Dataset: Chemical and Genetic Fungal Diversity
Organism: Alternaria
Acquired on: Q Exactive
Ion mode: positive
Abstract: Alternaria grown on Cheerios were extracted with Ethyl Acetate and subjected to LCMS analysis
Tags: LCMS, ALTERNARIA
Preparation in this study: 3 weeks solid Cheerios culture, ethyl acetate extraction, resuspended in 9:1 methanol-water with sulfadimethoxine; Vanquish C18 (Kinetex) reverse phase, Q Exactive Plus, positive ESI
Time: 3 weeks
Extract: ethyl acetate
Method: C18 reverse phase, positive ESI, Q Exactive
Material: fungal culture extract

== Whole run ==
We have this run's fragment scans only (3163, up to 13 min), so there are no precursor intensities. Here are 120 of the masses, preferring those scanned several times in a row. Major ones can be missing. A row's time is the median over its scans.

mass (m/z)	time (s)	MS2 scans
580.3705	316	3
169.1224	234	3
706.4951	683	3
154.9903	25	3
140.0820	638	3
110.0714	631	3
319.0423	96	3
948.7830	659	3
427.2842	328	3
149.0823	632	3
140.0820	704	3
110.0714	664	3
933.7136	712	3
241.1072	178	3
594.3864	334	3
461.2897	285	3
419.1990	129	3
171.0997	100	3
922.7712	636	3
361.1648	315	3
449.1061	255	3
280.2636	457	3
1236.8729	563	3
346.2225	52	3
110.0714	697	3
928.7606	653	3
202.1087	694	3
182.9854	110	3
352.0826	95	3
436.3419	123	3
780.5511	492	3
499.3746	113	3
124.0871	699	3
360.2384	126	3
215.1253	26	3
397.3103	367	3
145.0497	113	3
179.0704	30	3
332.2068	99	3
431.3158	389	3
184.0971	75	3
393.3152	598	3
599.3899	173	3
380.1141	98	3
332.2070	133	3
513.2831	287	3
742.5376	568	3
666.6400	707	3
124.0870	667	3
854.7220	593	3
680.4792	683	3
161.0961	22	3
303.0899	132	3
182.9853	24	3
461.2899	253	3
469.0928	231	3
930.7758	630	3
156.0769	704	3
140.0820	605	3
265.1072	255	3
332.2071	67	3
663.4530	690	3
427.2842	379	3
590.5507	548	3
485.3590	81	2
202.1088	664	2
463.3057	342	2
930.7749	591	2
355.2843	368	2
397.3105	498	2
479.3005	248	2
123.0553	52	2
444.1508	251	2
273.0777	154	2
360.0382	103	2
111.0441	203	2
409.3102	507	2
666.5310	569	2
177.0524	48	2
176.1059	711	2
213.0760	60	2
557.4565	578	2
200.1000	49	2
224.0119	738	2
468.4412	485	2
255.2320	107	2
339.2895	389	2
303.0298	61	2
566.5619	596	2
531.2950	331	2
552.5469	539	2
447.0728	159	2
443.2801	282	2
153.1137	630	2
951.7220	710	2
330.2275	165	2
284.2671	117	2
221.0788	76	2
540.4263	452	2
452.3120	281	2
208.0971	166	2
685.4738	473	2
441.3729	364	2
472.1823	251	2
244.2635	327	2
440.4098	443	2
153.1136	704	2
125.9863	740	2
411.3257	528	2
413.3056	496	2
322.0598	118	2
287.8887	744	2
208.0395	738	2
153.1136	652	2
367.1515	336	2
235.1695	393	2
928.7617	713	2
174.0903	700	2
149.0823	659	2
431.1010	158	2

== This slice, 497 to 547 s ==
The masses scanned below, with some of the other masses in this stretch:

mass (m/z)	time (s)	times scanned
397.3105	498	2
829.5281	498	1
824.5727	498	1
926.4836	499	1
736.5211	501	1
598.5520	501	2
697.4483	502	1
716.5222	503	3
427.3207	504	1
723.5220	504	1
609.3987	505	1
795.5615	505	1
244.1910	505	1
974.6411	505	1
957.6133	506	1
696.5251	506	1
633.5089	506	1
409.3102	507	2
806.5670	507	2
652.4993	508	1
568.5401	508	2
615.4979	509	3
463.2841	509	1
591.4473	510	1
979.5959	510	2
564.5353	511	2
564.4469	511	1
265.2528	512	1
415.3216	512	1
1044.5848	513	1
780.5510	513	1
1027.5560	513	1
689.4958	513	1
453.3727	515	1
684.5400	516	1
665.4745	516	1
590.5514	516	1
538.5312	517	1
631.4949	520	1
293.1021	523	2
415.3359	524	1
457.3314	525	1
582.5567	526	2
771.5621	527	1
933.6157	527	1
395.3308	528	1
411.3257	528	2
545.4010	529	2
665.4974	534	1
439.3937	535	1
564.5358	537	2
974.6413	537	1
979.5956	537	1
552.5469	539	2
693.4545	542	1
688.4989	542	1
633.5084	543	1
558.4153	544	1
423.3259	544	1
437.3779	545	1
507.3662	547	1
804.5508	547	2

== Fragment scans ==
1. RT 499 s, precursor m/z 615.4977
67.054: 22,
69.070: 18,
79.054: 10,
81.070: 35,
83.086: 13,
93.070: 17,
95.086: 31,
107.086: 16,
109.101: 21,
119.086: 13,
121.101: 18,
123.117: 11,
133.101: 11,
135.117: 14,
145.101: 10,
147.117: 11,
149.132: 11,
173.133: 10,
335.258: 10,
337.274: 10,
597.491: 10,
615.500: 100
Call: Ion C39H67O5+, likely [M+H]+ of C39H66O5; structure open. Class: Glycerolipids.
Peak assignments:
  67.054 C5H7+
  69.070 C5H9+
  79.054 C6H7+
  81.070 C6H9+
  83.086 C6H11+
  93.070 C7H9+
  95.086 C7H11+
  107.086 C8H11+
  109.101 C8H13+
  119.086 C9H11+
  121.101 C9H13+
  123.117 C9H15+
  133.101 C10H13+
  135.117 C10H15+
  145.101 C11H13+
  147.117 C11H15+
  149.132 C11H17+
  173.133 C13H17+
  335.258 C21H35O3+
  337.274 C21H37O3+
  615.500 precursor

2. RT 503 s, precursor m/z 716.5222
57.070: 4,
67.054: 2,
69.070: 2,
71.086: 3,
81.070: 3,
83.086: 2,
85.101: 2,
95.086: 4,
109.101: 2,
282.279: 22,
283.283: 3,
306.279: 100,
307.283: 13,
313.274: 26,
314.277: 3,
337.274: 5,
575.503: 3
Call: Composition C39H75NO8P+; not identified further. Class: Glycerophospholipids.
Peak assignments:
  282.279 C18H36NO+
  306.279 C20H36NO+
  313.274 C19H37O3+
  337.274 C21H37O3+

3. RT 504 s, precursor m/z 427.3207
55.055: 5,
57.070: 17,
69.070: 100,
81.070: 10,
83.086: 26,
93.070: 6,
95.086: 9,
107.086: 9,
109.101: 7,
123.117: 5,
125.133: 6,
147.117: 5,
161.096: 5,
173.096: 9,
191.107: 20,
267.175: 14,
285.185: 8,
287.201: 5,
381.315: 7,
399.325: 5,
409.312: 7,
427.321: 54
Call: Ion C28H43O3+, likely [M+H]+ of C28H42O3; structure open. Class: Steroids and steroid derivatives.
Ranked candidates for C28H42O3 [M+H]+:
  5,8-Epidioxyergosta-6,9(11),22-trien-3-ol, CC(C)C(C)C=CC(C)C1CCC2C34C=CC5(CC(O)CCC5(C)C3=CCC12C)OO4 (0.07)
  CC(C)C(C)C=CC(C)C1CCC2C3C(=O)C4OC45CC(O)CCC5(C)C3=CCC12C (0.06)
  none of these (0.87)
Peak assignments:
  55.055 C4H7+
  57.070 C4H9+
  69.070 C5H9+
  81.070 C6H9+
  83.086 C6H11+
  93.070 C7H9+
  95.086 C7H11+
  107.086 C8H11+
  109.101 C8H13+
  123.117 C9H15+
  125.133 C9H17+
  147.117 C11H15+
  161.096 C11H13O+
  173.096 C12H13O+
  191.107 C12H15O2+
  267.175 C19H23O+
  285.185 C19H25O2+
  287.201 C19H27O2+
  381.315 C27H41O+
  399.325 C27H43O2+
  427.321 precursor

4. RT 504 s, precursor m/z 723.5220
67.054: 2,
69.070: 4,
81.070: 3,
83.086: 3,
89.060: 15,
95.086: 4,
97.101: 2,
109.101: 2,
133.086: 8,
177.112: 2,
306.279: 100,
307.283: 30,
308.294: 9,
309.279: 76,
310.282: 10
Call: Fragments with one fitting formula: 133.086 C6H13O3+, 89.060 C4H9O2+.

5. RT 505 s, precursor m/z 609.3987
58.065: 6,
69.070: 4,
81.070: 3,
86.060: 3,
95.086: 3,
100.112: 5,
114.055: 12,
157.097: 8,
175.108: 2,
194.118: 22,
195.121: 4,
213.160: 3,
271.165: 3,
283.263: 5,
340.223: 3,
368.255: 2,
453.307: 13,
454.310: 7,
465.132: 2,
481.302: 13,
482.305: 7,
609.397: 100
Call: Ion C30H53N6O7+, likely [M+H]+ of C30H52N6O7; structure open. Class: Peptidomimetics.
Peak assignments:
  58.065 C3H8N+
  69.070 C5H9+
  81.070 C6H9+
  86.060 C4H8NO+
  95.086 C7H11+
  100.112 C6H14N+
  114.055 C5H8NO2+
  157.097 C7H13N2O2+
  175.108 C7H15N2O3+
  194.118 C11H16NO2+
  213.160 C11H21N2O2+
  271.165 C13H23N2O4+
  283.263 C18H35O2+
  340.223 C17H30N3O4+
  368.255 C19H34N3O4+
  453.307 C23H41N4O5+
  481.302 C24H41N4O6+
  609.397 precursor

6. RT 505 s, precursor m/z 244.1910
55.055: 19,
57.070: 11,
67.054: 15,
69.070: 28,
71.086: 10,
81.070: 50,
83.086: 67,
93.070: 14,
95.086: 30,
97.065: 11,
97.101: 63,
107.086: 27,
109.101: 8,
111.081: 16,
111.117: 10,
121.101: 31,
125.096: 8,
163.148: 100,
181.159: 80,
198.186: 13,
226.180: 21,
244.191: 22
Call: Level 3: related to the [M+H]+ ion of Brassylic acid, O=C(O)CCCCCCCCCCCC(=O)O, with +HN -O (-0.9840 Da). So [M+H]+ of C13H25NO3. Reads as O replaced by NH (such as acid to amide). Treat the relationship as a lead only.
Peak assignments:
  55.055 C4H7+
  57.070 C4H9+
  67.054 C5H7+
  69.070 C5H9+
  71.086 C5H11+
  81.070 C6H9+
  83.086 C6H11+
  93.070 C7H9+
  95.086 C7H11+
  97.065 C6H9O+
  97.101 C7H13+
  107.086 C8H11+
  109.101 C8H13+
  111.081 C7H11O+
  121.101 C9H13+
  125.096 C8H13O+
  163.148 C12H19+
  181.159 C12H21O+
  198.186 C12H24NO+
  226.180 C13H24NO2+
  244.191 precursor

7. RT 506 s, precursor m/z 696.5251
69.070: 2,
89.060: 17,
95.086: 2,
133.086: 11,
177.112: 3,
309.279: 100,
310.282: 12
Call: Tentatively CCCCCCCCC=CCCCCCCCC(=O)OCCOCCOCCOCCOCCOCCOCCOCCOCCO or a related isomer (C36H70O11, [M+NH4]+). Class: Fatty Acyls.
Peak assignments:
  89.060 C4H9O2+
  133.086 C6H13O3+
  309.279 C20H37O2+

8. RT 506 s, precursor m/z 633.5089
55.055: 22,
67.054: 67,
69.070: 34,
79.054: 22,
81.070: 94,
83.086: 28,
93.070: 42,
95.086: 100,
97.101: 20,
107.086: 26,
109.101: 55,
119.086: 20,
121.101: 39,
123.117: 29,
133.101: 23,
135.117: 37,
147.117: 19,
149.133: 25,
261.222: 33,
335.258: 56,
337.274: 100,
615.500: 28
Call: Tentative composition C39H69O6+.
Peak assignments:
  55.055 C4H7+
  67.054 C5H7+
  69.070 C5H9+
  79.054 C6H7+
  81.070 C6H9+
  83.086 C6H11+
  93.070 C7H9+
  95.086 C7H11+
  97.101 C7H13+
  107.086 C8H11+
  109.101 C8H13+
  119.086 C9H11+
  121.101 C9H13+
  123.117 C9H15+
  133.101 C10H13+
  135.117 C10H15+
  147.117 C11H15+
  149.133 C11H17+
  261.222 C18H29O+
  335.258 C21H35O3+
  337.274 C21H37O3+
  615.500 C39H67O5+

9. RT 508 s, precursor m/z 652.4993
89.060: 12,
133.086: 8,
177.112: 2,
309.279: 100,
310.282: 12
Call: Tentatively CCCCCCCCC=CCCCCCCCC(=O)OCCOCCOCCOCCOCCOCCOCCOCCO or a related isomer (C34H66O10, [M+NH4]+). Class: Fatty Acyls.
Peak assignments:
  309.279 C20H37O2+

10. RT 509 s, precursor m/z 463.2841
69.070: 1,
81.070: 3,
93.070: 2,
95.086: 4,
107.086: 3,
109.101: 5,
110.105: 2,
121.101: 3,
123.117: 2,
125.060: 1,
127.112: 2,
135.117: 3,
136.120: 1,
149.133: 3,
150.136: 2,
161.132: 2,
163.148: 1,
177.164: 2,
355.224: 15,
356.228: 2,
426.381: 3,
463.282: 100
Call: Fragments with one fitting formula: 163.148 C12H19+, 161.132 C12H17+, 149.133 C11H17+, 135.117 C10H15+, 127.112 C8H15O+, 125.060 C7H9O2+, 123.117 C9H15+, 121.101 C9H13+, 109.101 C8H13+, 107.086 C8H11+, 95.086 C7H11+, 93.070 C7H9+, 81.070 C6H9+, 69.070 C5H9+.

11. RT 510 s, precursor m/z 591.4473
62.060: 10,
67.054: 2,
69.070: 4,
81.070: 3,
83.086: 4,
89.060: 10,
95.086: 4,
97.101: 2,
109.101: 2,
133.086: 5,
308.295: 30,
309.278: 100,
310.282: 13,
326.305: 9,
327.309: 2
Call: Ion C32H63O9+, likely [M+H]+ of C32H62O9; structure open.

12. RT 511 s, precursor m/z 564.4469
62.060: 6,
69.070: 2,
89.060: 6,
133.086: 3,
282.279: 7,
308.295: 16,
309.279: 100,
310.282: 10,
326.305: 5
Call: Tentatively CCCCCCCCC=CCCCCCCCC(=O)OCCOCCOCCOCCOCCOCCO or a related isomer (C30H58O8, [M+NH4]+). Class: Fatty Acyls.
Peak assignments:
  282.279 C18H36NO+
  308.295 C20H38NO+
  309.279 C20H37O2+
  326.305 C20H40NO2+

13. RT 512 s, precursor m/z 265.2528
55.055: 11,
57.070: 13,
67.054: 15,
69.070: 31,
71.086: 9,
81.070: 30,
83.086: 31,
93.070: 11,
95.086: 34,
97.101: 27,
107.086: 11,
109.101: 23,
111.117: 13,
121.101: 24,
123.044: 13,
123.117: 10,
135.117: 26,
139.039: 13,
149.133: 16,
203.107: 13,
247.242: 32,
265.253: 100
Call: [M+H-H2O]+ of FA 18:1, C18H34O2; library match, given at the level the spectrum supports. (fatty acid).
Peak assignments:
  55.055 C4H7+
  57.070 C4H9+
  67.054 C5H7+
  69.070 C5H9+
  71.086 C5H11+
  81.070 C6H9+
  83.086 C6H11+
  93.070 C7H9+
  95.086 C7H11+
  97.101 C7H13+
  107.086 C8H11+
  109.101 C8H13+
  111.117 C8H15+
  121.101 C9H13+
  123.117 C9H15+
  135.117 C10H15+
  149.133 C11H17+
  247.242 C18H31+
  265.253 precursor

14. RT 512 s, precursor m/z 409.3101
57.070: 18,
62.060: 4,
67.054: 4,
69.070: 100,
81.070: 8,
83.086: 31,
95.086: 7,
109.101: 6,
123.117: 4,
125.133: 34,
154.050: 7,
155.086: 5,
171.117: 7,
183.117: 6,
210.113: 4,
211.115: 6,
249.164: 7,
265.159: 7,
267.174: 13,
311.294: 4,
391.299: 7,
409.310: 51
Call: Comes out with scan 3, and together they fit one molecule, C28H42O3, as [M+H]+ there and [M+H-H2O]+ here. The ion is then C28H41O2+.
Ranked candidates for C28H40O2 [M+H]+:
  Tricholimbrin C, Cc1c2c(cc3c1CCC1(C)C3C(=O)CC1C(C)C=CC(C)C(C)C)CCC(O)C2 (0.08)
  Citreoanthrasteroide A, Cc1c2c(cc3c1C(=O)CC1(C)C3CCC1C(C)C=CC(C)C(C)C)CCC(O)C2 (0.03)
  none of these (0.89)
Peak assignments:
  57.070 C4H9+
  69.070 C5H9+
  81.070 C6H9+
  83.086 C6H11+
  95.086 C7H11+
  109.101 C8H13+
  123.117 C9H15+
  125.133 C9H17+
  155.086 C12H11+
  171.117 C13H15+
  183.117 C14H15+
  249.164 C19H21+
  265.159 C19H21O+
  267.174 C19H23O+
  391.299 C28H39O+
  409.310 precursor

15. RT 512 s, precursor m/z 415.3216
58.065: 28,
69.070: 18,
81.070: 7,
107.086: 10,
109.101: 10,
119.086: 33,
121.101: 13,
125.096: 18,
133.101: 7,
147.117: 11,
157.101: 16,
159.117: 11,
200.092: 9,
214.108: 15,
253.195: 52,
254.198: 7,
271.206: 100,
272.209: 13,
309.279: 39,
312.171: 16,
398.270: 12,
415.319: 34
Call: Likely diosgenin, CC1CCC2(OC1)OC1CC3C4CC=C5CC(O)CCC5(C)C4CCC3(C)C1C2C or a close isomer (C27H42O3, [M+H]+).
Ranked candidates for C27H42O3 [M+H]+:
  diosgenin, CC1CCC2(OC1)OC1CC3C4CC=C5CC(O)CCC5(C)C4CCC3(C)C1C2C (0.21)
  CC1CCC2(OC1)OC1CC3C4CC(O)C5CC=CCC5(C)C4CCC3(C)C1C2C (0.07)
  Pseudodiosgenin, CC1=C(CCC(C)CO)OC2CC3C4CC=C5CC(O)CCC5(C)C4CCC3(C)C12 (0.04)
  none of these (0.68)
Peak assignments:
  69.070 C5H9+
  81.070 C6H9+
  107.086 C8H11+
  109.101 C8H13+
  119.086 C9H11+
  121.101 C9H13+
  125.096 C8H13O+
  133.101 C10H13+
  147.117 C11H15+
  157.101 C12H13+
  159.117 C12H15+
  253.195 C19H25+
  271.206 C19H27O+
  309.279 C20H37O2+
  415.319 precursor

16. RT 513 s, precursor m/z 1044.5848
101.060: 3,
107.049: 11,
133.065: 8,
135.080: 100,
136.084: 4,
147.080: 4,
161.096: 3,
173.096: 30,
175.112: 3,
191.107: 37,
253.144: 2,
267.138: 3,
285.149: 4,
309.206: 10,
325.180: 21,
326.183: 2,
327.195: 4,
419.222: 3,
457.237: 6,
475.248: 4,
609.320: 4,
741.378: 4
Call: Ion C63H82NO12+, likely [M+NH4]+ of C63H78O12; structure open.
Peak assignments:
  107.049 C7H7O+
  133.065 C9H9O+
  135.080 C9H11O+
  147.080 C10H11O+
  173.096 C12H13O+
  191.107 C12H15O2+
  309.206 C18H29O4+
  325.180 C21H25O3+
  457.237 C30H33O4+

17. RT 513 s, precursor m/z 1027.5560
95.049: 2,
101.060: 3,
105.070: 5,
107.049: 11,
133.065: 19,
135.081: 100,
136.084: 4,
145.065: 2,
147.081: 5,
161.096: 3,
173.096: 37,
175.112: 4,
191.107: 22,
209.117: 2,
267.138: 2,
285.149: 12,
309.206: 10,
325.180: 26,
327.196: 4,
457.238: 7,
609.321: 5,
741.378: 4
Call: Elutes with scan 16, and together they fit one molecule, C63H78O12, as [M+NH4]+ there and [M+H]+ here. So this ion is probably C63H79O12+.
Peak assignments:
  105.070 C8H9+
  107.049 C7H7O+
  133.065 C9H9O+
  135.081 C9H11O+
  147.081 C10H11O+
  173.096 C12H13O+
  191.107 C12H15O2+
  285.149 C18H21O3+
  309.206 C18H29O4+
  325.180 C21H25O3+
  457.238 C30H33O4+
  609.321 C39H45O6+

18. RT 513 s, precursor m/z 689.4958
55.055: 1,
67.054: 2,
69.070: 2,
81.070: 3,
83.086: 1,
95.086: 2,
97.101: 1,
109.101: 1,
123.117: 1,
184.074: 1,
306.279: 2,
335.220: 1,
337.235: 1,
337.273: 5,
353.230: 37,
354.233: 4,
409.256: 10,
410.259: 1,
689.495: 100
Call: Tentative composition C39H70NaO8+. This ion alone may not settle the call.
Peak assignments:
  67.054 C5H7+
  69.070 C5H9+
  81.070 C6H9+
  95.086 C7H11+
  337.273 C21H37O3+
  353.230 C18H34NaO5+
  409.256 C21H38NaO6+
  689.495 precursor

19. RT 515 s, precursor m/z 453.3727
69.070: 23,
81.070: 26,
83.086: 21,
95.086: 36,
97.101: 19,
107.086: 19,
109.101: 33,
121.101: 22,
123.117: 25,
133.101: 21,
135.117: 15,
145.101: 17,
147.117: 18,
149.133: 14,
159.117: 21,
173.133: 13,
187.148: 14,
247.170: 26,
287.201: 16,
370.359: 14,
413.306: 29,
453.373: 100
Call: Composition C31H49O2+; not identified further. Class: Prenol lipids.
Peak assignments:
  69.070 C5H9+
  81.070 C6H9+
  83.086 C6H11+
  95.086 C7H11+
  97.101 C7H13+
  107.086 C8H11+
  109.101 C8H13+
  121.101 C9H13+
  123.117 C9H15+
  133.101 C10H13+
  135.117 C10H15+
  145.101 C11H13+
  147.117 C11H15+
  149.133 C11H17+
  159.117 C12H15+
  173.133 C13H17+
  187.148 C14H19+
  247.170 C16H23O2+
  287.201 C19H27O2+
  370.359 C27H46+•
  453.373 precursor

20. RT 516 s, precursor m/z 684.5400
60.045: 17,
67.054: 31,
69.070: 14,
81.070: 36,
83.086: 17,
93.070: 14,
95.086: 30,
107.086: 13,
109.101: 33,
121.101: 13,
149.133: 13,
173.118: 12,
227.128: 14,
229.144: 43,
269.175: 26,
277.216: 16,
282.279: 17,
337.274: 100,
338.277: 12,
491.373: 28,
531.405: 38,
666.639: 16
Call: Tentative composition C39H74NO8+. A better scan would help confirm this.
Peak assignments:
  60.045 C2H6NO+
  67.054 C5H7+
  69.070 C5H9+
  81.070 C6H9+
  83.086 C6H11+
  93.070 C7H9+
  95.086 C7H11+
  107.086 C8H11+
  109.101 C8H13+
  121.101 C9H13+
  149.133 C11H17+
  173.118 C9H17O3+
  227.128 C12H19O4+
  229.144 C12H21O4+
  269.175 C15H25O4+
  277.216 C18H29O2+
  282.279 C18H36NO+
  337.274 C21H37O3+

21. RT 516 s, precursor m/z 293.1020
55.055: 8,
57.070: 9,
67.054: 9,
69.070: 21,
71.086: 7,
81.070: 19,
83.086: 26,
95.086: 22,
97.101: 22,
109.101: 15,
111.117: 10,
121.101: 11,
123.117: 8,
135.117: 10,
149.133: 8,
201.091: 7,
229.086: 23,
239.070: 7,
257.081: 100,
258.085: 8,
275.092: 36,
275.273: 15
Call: Tentatively Altenuene, COc1cc(O)c2c(c1)C1=CC(O)C(O)CC1(C)OC2=O or a related isomer (C15H16O6, [M+H]+).
Ranked candidates for C15H16O6 [M+H]+:
  Altenuene, COc1cc(O)c2c(c1)C1=CC(O)C(O)CC1(C)OC2=O (0.48)
  none of these (0.52)
Peak assignments:
  55.055 C4H7+
  57.070 C4H9+
  67.054 C5H7+
  69.070 C5H9+
  71.086 C5H11+
  81.070 C6H9+
  83.086 C6H11+
  95.086 C7H11+
  97.101 C7H13+
  109.101 C8H13+
  121.101 C9H13+
  201.091 C13H13O2+
  229.086 C14H13O3+
  239.070 C15H11O3+
  257.081 C15H13O4+
  275.092 C15H15O5+

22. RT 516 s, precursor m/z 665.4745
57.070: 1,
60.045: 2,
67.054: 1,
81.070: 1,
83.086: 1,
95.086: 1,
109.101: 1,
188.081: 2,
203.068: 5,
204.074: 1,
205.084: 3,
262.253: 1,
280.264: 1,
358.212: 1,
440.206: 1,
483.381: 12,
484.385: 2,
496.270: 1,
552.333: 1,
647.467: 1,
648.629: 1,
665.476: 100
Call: Fragments with one fitting formula: 109.101 C8H13+, 95.086 C7H11+, 83.086 C6H11+, 81.070 C6H9+, 67.054 C5H7+, 60.045 C2H6NO+, 57.070 C4H9+.

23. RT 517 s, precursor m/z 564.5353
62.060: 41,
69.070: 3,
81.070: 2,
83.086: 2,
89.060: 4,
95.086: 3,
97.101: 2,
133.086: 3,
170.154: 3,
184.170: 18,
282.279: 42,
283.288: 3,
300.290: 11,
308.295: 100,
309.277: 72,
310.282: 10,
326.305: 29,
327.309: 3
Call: Ion C36H70NO3+, likely [M+H]+ of C36H69NO3; structure open. Class: Fatty Acyls.
Ranked candidates for C36H69NO3 [M+H]+:
  N-hexadecanoyl-N-(2-hydroxyethyl)octadec-9-enamide, CCCCCCCCC=CCCCCCCCC(=O)N(CCO)C(=O)CCCCCCCCCCCCCCC (0.19)
  CCCCCCCCC=CCCCCCCCC(=O)NCCOC(=O)CCCCCCCCCCCCCCC (in silico) (0.10)
  CCCCCCCCC=CCCCCCCCC(=O)OCCNC(=O)CCCCCCCCCCCCCCC (in silico) (0.07)
  none of these (0.64)
Peak assignments:
  62.060 C2H8NO+
  184.170 C11H22NO+
  282.279 C18H36NO+
  300.290 C18H38NO2+
  308.295 C20H38NO+
  326.305 C20H40NO2+

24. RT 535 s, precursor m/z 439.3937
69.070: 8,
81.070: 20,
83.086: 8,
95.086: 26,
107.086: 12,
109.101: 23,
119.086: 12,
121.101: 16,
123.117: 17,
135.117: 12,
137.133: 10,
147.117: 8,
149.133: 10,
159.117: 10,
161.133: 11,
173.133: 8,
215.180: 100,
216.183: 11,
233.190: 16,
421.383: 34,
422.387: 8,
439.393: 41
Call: Composition C31H51O+; not identified further.
Peak assignments:
  69.070 C5H9+
  81.070 C6H9+
  83.086 C6H11+
  95.086 C7H11+
  107.086 C8H11+
  109.101 C8H13+
  119.086 C9H11+
  121.101 C9H13+
  123.117 C9H15+
  135.117 C10H15+
  137.133 C10H17+
  147.117 C11H15+
  149.133 C11H17+
  159.117 C12H15+
  161.133 C12H17+
  173.133 C13H17+
  215.180 C16H23+
  233.190 C16H25O+
  421.383 C31H49+
  439.393 precursor

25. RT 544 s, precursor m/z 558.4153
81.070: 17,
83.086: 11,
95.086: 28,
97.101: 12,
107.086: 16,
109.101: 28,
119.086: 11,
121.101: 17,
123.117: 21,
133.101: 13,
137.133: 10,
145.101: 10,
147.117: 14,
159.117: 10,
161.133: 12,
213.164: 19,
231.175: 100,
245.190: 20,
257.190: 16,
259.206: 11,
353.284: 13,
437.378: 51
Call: Composition C34H56NO5+; not identified further.
Peak assignments:
  81.070 C6H9+
  83.086 C6H11+
  95.086 C7H11+
  97.101 C7H13+
  107.086 C8H11+
  109.101 C8H13+
  119.086 C9H11+
  121.101 C9H13+
  123.117 C9H15+
  133.101 C10H13+
  137.133 C10H17+
  145.101 C11H13+
  147.117 C11H15+
  159.117 C12H15+
  161.133 C12H17+
  213.164 C16H21+
  231.175 C16H23O+
  245.190 C17H25O+
  257.190 C18H25O+
  259.206 C18H27O+
  353.284 C25H37O+
  437.378 C31H49O+

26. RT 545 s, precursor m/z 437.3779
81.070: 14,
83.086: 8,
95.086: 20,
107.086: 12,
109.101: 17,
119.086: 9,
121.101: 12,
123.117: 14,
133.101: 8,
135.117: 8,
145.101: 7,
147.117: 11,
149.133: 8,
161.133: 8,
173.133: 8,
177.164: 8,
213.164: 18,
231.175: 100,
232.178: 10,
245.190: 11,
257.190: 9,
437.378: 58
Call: Composition C31H49O+; not identified further.
Peak assignments:
  81.070 C6H9+
  83.086 C6H11+
  95.086 C7H11+
  107.086 C8H11+
  109.101 C8H13+
  119.086 C9H11+
  121.101 C9H13+
  123.117 C9H15+
  133.101 C10H13+
  135.117 C10H15+
  145.101 C11H13+
  147.117 C11H15+
  149.133 C11H17+
  161.133 C12H17+
  173.133 C13H17+
  177.164 C13H21+
  213.164 C16H21+
  231.175 C16H23O+
  245.190 C17H25O+
  257.190 C18H25O+
  437.378 precursor

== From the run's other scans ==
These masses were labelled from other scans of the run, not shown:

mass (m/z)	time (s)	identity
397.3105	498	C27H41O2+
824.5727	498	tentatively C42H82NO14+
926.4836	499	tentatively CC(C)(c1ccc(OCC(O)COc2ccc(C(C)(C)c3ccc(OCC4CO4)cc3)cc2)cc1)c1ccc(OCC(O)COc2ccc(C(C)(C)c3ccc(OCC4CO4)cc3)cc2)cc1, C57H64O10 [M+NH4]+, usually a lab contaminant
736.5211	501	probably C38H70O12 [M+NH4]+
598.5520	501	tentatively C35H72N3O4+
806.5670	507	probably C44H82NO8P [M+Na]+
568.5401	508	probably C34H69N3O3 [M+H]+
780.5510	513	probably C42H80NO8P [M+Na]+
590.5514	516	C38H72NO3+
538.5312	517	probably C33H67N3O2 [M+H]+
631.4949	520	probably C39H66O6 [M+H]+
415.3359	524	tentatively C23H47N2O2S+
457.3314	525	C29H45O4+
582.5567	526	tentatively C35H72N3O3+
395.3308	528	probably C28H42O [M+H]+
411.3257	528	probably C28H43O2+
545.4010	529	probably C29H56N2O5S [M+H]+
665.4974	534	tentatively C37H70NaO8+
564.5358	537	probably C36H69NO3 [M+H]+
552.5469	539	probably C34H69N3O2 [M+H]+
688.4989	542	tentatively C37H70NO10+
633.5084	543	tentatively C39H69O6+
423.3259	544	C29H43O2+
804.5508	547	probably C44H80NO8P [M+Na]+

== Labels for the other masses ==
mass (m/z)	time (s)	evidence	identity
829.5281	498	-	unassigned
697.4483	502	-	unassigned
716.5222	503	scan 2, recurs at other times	C39H75NO8P+ (perhaps background, or a peak's tail)
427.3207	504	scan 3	probably C28H42O3 [M+H]+
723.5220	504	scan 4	unassigned
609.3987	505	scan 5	probably C30H52N6O7 [M+H]+
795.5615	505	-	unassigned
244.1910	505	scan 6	probably C13H25NO3 [M+H]+
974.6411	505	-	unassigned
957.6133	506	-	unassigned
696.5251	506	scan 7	tentatively CCCCCCCCC=CCCCCCCCC(=O)OCCOCCOCCOCCOCCOCCOCCOCCOCCO or an isomer, C36H70O11 [M+NH4]+, usually a lab contaminant
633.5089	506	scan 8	tentatively C39H69O6+
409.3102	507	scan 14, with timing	probably [M+H-H2O]+ of the molecule that gives 427.3207 (C28H42O3)
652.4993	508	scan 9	tentatively CCCCCCCCC=CCCCCCCCC(=O)OCCOCCOCCOCCOCCOCCOCCOCCO or an isomer, C34H66O10 [M+NH4]+, usually a lab contaminant
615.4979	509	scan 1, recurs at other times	probably C39H66O5 [M+H]+ (perhaps background, or a peak's tail)
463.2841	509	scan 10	unassigned
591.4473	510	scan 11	probably C32H62O9 [M+H]+
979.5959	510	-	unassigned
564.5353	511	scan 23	probably C36H69NO3 [M+H]+
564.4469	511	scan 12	tentatively CCCCCCCCC=CCCCCCCCC(=O)OCCOCCOCCOCCOCCOCCO or an isomer, C30H58O8 [M+NH4]+, usually a lab contaminant
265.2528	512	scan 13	putatively FA 18:1, C18H34O2 [M+H-H2O]+
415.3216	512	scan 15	likely diosgenin or an isomer, C27H42O3 [M+H]+
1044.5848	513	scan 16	probably C63H78O12 [M+NH4]+
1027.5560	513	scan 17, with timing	probably [M+H]+ of the molecule that gives 1044.5848 (C63H78O12)
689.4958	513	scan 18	tentatively C39H70NaO8+
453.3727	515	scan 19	C31H49O2+
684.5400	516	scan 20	tentatively C39H74NO8+
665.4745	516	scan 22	unassigned
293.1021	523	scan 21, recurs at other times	tentatively Altenuene or an isomer, C15H16O6 [M+H]+ (perhaps background, or a peak's tail)
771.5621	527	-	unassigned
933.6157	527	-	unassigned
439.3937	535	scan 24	C31H51O+
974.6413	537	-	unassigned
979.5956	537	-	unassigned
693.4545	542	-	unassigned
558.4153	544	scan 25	C34H56NO5+
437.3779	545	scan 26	C31H49O+
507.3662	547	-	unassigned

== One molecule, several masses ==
- At 504 s, 2 masses probably come from one molecule, C28H42O3: 427.3207 [M+H]+ and 409.3102 [M+H-H2O]+.
- At 513 s, 2 masses probably come from one molecule, C63H78O12: 1044.5848 [M+NH4]+ and 1027.5560 [M+H]+.